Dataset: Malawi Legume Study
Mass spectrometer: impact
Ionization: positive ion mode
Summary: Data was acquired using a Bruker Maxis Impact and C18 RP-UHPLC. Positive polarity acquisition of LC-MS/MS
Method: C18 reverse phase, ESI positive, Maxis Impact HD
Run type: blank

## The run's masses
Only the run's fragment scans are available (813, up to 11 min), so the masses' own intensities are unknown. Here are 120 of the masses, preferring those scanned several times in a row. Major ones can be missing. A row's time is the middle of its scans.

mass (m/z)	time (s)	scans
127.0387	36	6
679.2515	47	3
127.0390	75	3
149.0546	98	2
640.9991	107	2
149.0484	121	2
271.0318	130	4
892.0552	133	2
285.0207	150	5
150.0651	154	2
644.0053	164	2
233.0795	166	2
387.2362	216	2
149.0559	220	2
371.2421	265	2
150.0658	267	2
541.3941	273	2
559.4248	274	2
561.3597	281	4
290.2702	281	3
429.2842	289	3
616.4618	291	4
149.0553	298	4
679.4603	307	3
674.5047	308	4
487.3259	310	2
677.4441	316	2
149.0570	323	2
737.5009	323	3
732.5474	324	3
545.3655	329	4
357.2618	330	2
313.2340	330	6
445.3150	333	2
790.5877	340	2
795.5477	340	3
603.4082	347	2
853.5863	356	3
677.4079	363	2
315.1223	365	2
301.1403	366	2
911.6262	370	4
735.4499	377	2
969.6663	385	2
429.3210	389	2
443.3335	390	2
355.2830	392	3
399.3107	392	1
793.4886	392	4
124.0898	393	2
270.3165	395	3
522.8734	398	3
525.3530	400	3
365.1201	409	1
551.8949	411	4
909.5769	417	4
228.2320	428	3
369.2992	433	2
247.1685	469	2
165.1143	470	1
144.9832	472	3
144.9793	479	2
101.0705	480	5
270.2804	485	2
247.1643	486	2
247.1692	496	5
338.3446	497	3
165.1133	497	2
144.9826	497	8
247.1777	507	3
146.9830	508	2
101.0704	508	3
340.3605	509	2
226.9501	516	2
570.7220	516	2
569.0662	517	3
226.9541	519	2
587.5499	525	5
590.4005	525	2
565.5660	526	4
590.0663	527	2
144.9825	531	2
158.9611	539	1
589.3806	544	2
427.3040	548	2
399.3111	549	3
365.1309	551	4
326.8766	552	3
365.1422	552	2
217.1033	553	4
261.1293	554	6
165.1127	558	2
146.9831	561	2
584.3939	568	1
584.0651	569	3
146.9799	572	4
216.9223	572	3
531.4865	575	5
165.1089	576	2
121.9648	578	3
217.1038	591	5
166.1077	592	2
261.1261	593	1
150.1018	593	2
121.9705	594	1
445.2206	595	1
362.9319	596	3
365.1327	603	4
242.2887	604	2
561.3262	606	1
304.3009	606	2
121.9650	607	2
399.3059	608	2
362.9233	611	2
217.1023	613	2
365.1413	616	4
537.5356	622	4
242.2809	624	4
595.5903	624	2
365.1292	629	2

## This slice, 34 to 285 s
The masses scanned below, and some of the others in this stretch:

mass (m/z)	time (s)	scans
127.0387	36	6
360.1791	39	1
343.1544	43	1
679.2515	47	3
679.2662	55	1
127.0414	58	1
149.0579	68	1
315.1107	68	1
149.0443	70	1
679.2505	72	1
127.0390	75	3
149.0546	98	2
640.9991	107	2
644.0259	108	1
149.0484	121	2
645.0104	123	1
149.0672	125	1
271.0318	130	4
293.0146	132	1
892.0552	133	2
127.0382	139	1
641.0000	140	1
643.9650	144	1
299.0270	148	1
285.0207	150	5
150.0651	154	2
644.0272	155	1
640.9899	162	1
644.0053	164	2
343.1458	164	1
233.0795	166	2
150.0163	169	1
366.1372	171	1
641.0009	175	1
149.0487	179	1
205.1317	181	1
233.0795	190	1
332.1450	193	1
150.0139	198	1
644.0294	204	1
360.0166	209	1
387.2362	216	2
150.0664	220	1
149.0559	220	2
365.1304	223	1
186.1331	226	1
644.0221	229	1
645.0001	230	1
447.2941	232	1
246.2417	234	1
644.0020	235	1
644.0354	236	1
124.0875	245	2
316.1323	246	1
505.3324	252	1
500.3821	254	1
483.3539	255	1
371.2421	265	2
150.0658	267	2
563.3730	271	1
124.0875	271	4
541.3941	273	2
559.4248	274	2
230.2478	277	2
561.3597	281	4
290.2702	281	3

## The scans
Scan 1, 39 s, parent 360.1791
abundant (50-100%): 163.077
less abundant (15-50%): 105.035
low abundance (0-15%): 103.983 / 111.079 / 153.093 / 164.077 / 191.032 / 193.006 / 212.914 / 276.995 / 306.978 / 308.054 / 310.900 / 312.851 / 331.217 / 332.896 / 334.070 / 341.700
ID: Ion formula C20H26NO5+; adduct and structure open. This scan alone may not settle the call. Much of the strong signal is not assigned to this ion.

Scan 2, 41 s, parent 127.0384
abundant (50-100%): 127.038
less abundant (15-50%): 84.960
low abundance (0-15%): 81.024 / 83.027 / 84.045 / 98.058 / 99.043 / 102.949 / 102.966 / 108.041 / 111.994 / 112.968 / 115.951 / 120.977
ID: Ion formula probably C6H7O3+. This scan alone may not settle the call.

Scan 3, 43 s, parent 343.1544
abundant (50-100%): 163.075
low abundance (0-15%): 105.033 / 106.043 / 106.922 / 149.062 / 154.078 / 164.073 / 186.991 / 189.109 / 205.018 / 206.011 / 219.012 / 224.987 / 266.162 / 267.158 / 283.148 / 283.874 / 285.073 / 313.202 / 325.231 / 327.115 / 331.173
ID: Likely Di(propylene glycol) dibenzoate, CC(COCC(C)OC(=O)c1ccccc1)OC(=O)c1ccccc1 (C20H22O5, [M+H]+). (p = 0.83).
Structure candidates for C20H22O5 [M+H]+, most likely first: 83% Di(propylene glycol) dibenzoate, CC(COCC(C)OC(=O)c1ccccc1)OC(=O)c1ccccc1 | 17% not listed
Peak formulas, by exact mass: m/z 105.033 C7H5O+ benzoyl | m/z 163.075 C10H11O2+ (*CC(C)OC(=O)c1ccccc1)

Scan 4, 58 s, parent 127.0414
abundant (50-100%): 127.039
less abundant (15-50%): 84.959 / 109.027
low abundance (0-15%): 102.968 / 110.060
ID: Reads as inorganic or metal-containing ion. This scan alone may not settle the call. (p = 0.53)

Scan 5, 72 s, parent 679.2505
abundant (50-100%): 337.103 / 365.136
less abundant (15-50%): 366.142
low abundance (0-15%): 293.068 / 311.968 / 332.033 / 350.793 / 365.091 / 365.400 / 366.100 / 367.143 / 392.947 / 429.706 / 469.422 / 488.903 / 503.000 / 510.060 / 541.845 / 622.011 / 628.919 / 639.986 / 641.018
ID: No formula scored well. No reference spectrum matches.

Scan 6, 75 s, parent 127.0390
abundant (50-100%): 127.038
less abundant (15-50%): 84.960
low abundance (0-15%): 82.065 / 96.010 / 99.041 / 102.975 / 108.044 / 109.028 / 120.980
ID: Reads as inorganic or metal-containing ion. (p = 0.80)

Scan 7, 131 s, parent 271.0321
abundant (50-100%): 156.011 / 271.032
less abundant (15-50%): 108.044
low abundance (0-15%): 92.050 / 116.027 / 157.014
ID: sulfamethizole, C9H10N4O2S2, [M+H]+, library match (level 2). SMILES Cc1nnc(NS(=O)(=O)c2ccc(N)cc2)s1. Compound class: Benzene and substituted derivatives.
Peak formulas, by exact mass: m/z 92.050 C6H6N+ (*c1ccc(N)cc1) | m/z 108.044 C6H6NO+ | m/z 116.027 C3H6N3S+ | m/z 156.011 C6H6NO2S+ (*S(=O)(=O)c1ccc(N)cc1) | m/z 271.032 precursor

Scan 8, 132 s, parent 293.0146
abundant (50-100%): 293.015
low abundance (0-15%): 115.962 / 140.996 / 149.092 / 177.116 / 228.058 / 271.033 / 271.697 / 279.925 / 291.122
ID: Comes out with scan 7, and together they fit one molecule, C9H10N4O2S2, as [M+H]+ there and [M+Na]+ here. The ion is then C9H10N4NaO2S2+.

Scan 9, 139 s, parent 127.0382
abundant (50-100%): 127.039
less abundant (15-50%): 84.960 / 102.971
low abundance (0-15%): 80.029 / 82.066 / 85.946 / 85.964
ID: Reads as inorganic or metal-containing ion. (p = 0.80)

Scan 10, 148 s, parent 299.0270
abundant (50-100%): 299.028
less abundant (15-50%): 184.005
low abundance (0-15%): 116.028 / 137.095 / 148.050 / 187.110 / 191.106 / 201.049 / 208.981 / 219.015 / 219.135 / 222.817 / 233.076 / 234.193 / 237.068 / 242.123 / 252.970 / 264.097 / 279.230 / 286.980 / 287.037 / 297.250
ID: Ion formula C10H11N4O3S2+; adduct and structure open. This scan alone may not settle the call.

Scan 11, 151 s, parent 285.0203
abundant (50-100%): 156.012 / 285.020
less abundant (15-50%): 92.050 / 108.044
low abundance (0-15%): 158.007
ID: Likely Sulfachloropyridazine, Nc1ccc(S(=O)(=O)Nc2ccc(Cl)nn2)cc1 (C10H9ClN4O2S, [M+H]+). (p = 0.88). Likely class: Benzene and substituted derivatives.
Structure candidates for C10H9ClN4O2S [M+H]+, most likely first: 88% Sulfachloropyridazine, Nc1ccc(S(=O)(=O)Nc2ccc(Cl)nn2)cc1 | 4% Sulfaclozine, Nc1ccc(S(=O)(=O)Nc2cncc(Cl)n2)cc1 | 8% not listed
Peak formulas, by exact mass: m/z 92.050 C6H6N+ (*c1ccc(N)cc1) | m/z 108.044 C6H6NO+ | m/z 156.012 C6H6NO2S+ (*S(=O)(=O)c1ccc(N)cc1) | m/z 285.020 precursor

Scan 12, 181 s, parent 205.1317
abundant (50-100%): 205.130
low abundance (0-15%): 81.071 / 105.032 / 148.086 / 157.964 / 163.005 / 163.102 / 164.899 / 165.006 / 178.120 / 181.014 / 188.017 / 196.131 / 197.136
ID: Ion formula C10H18N2NaO+; adduct and structure open. This scan alone may not settle the call.

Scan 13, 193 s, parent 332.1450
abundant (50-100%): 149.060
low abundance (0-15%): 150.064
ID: Ranked ion formulas (unconfirmed): C13H22N3O7+, score 0.11. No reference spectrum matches.

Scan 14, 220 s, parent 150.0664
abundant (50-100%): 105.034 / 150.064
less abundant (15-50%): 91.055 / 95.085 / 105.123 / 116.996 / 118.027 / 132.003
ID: Ion C7H8N3O+, likely [M+H]+ of C7H7N3O; structure open.

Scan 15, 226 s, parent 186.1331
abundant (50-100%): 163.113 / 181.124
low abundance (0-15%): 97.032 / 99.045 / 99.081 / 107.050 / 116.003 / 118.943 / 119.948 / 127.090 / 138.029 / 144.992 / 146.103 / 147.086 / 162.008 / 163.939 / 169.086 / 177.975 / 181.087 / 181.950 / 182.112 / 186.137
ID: No formula scored well. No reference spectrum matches.

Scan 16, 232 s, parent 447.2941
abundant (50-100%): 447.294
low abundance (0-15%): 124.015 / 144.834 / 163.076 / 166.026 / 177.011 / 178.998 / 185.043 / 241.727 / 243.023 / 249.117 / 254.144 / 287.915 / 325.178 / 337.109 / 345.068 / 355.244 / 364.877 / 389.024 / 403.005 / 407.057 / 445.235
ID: Ion formula probably C21H44NaO8+. Another ion of the same compound would help confirm this.

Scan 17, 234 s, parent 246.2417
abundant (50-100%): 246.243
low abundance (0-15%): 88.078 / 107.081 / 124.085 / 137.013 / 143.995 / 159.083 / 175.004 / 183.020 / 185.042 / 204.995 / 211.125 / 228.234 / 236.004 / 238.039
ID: Ion formula probably C14H32NO2+. This scan alone may not settle the call.

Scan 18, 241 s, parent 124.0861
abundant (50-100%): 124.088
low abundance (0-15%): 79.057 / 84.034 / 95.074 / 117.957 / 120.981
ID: Ion formula probably C6H10N3+. This scan alone may not settle the call.

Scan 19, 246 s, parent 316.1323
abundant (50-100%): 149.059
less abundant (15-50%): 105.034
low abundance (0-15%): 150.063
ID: Ranked ion formulas (unconfirmed): C13H22N3O4S+, score 0.12. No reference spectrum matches.

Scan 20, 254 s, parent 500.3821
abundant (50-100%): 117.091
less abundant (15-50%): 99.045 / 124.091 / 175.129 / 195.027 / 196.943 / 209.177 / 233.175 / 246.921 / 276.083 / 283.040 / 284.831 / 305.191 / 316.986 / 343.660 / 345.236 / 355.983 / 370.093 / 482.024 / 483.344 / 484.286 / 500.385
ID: Ion formula probably C24H54NO9+. Much of the strong signal is not assigned to this ion.

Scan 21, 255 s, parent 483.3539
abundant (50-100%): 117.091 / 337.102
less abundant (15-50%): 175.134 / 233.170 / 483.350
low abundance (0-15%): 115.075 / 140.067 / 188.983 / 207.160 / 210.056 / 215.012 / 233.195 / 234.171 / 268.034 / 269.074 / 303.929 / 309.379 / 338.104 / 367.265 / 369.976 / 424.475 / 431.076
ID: [M+H]+ of C24H50O9; best candidate, uncertain: PPG (8), CC(O)COC(C)COC(C)COC(C)COC(C)COC(C)COC(C)COC(C)CO.

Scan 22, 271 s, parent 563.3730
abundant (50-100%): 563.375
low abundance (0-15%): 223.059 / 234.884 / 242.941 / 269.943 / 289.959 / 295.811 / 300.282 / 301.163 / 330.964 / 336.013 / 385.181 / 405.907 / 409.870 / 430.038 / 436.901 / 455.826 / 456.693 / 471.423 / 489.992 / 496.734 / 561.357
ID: Ion formula probably C27H56NaO10+. Another ion of the same compound would help confirm this.

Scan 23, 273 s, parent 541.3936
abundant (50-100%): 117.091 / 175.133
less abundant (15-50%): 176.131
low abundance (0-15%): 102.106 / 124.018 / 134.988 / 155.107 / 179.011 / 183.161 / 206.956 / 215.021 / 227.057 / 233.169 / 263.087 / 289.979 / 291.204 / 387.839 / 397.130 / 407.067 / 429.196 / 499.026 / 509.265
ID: Likely PPG (9), CC(O)COC(C)COC(C)COC(C)COC(C)COC(C)COC(C)COC(C)COC(C)CO (C27H56O10, [M+H]+). (p = 0.85). Likely class: Organooxygen compounds.
Structure candidates for C27H56O10 [M+H]+, most likely first: 85% PPG (9), CC(O)COC(C)COC(C)COC(C)COC(C)COC(C)COC(C)COC(C)COC(C)CO | 15% not listed
Peak formulas, by exact mass: m/z 117.091 C6H13O2+ | m/z 155.107 C9H15O2+ | m/z 175.133 C9H19O3+

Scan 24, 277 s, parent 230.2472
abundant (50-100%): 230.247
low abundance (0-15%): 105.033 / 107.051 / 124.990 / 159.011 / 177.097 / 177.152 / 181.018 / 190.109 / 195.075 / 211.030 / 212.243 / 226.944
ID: Ion formula probably C14H32NO+. This scan alone may not settle the call.

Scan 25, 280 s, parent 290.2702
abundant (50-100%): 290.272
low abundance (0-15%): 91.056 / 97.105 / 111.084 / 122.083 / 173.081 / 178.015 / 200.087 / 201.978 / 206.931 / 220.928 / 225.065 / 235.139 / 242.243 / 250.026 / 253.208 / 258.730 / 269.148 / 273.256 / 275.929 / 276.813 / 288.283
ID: Ion formula probably C16H36NO3+. This scan alone may not settle the call.

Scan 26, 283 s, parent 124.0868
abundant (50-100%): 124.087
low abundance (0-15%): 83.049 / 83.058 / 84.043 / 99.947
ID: Ion formula probably C6H10N3+.

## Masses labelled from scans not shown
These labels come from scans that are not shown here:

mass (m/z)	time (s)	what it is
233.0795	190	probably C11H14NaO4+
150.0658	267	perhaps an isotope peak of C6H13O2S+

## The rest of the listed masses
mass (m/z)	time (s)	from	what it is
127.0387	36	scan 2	tentatively C6H7O3+
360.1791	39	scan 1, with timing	probably [M+NH4]+ of the molecule that gives 343.1544 (likely Di(propylene glycol) dibenzoate), usually a lab contaminant
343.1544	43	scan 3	likely Di(propylene glycol) dibenzoate, C20H22O5 [M+H]+, usually a lab contaminant
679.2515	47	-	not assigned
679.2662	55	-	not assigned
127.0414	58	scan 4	probably an inorganic or metal-containing ion
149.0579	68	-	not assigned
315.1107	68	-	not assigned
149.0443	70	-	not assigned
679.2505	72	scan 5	not assigned
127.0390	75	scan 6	probably an inorganic or metal-containing ion
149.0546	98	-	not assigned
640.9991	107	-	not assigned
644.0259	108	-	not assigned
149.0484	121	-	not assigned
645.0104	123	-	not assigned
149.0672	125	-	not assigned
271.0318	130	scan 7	putatively sulfamethizole, C9H10N4O2S2 [M+H]+, often an added standard
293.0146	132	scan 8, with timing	probably [M+Na]+ of the molecule that gives 271.0318 (putatively sulfamethizole), often an added standard
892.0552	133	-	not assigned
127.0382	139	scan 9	probably an inorganic or metal-containing ion
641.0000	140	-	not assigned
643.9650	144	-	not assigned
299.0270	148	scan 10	probably C10H11N4O3S2+
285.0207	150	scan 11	likely Sulfachloropyridazine, C10H9ClN4O2S [M+H]+, often an added standard
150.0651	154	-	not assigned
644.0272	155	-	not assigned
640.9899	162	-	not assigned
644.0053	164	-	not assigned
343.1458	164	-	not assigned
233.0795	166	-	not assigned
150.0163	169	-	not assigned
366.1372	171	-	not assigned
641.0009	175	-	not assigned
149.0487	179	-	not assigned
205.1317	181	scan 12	probably C10H18N2NaO+
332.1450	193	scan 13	not assigned
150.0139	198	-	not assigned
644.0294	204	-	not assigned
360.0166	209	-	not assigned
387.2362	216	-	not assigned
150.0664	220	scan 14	probably C7H7N3O [M+H]+
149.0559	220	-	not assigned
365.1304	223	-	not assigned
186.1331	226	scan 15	not assigned
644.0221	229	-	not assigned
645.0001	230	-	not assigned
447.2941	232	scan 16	tentatively C21H44NaO8+
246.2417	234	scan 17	tentatively C14H32NO2+
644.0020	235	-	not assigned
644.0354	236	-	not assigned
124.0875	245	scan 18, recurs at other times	tentatively C6H10N3+ (perhaps background, or a peak's tail)
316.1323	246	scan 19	not assigned
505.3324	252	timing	probably [M+Na]+ of the molecule that gives 483.3539 (tentatively PPG (8)), usually a lab contaminant
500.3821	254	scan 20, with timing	probably [M+NH4]+ of the molecule that gives 483.3539 (tentatively PPG (8)), usually a lab contaminant
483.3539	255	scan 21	tentatively PPG (8), C24H50O9 [M+H]+, usually a lab contaminant
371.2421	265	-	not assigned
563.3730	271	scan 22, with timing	probably [M+Na]+ of the molecule that gives 541.3941 (likely PPG (9)), usually a lab contaminant
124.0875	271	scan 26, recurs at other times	tentatively C6H10N3+ (perhaps background, or a peak's tail)
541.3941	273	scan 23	likely PPG (9), C27H56O10 [M+H]+, usually a lab contaminant
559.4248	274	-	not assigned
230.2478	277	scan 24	tentatively C14H32NO+
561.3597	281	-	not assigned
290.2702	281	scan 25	tentatively C16H36NO3+

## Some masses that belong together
- At 43 s, 2 masses probably come from one molecule, likely Di(propylene glycol) dibenzoate (C20H22O5), usually a lab contaminant: 343.1544 [M+H]+ and 360.1791 [M+NH4]+.
- At 130 s, 2 masses probably come from one molecule, putatively sulfamethizole (C9H10N4O2S2), often an added standard: 271.0318 [M+H]+ and 293.0146 [M+Na]+.
- At 255 s, 3 masses probably come from one molecule, tentatively PPG (8) (C24H50O9), usually a lab contaminant: 483.3539 [M+H]+, 505.3324 [M+Na]+ and 500.3821 [M+NH4]+.
- At 273 s, 2 masses probably come from one molecule, likely PPG (9) (C27H56O10), usually a lab contaminant: 541.3941 [M+H]+ and 563.3730 [M+Na]+.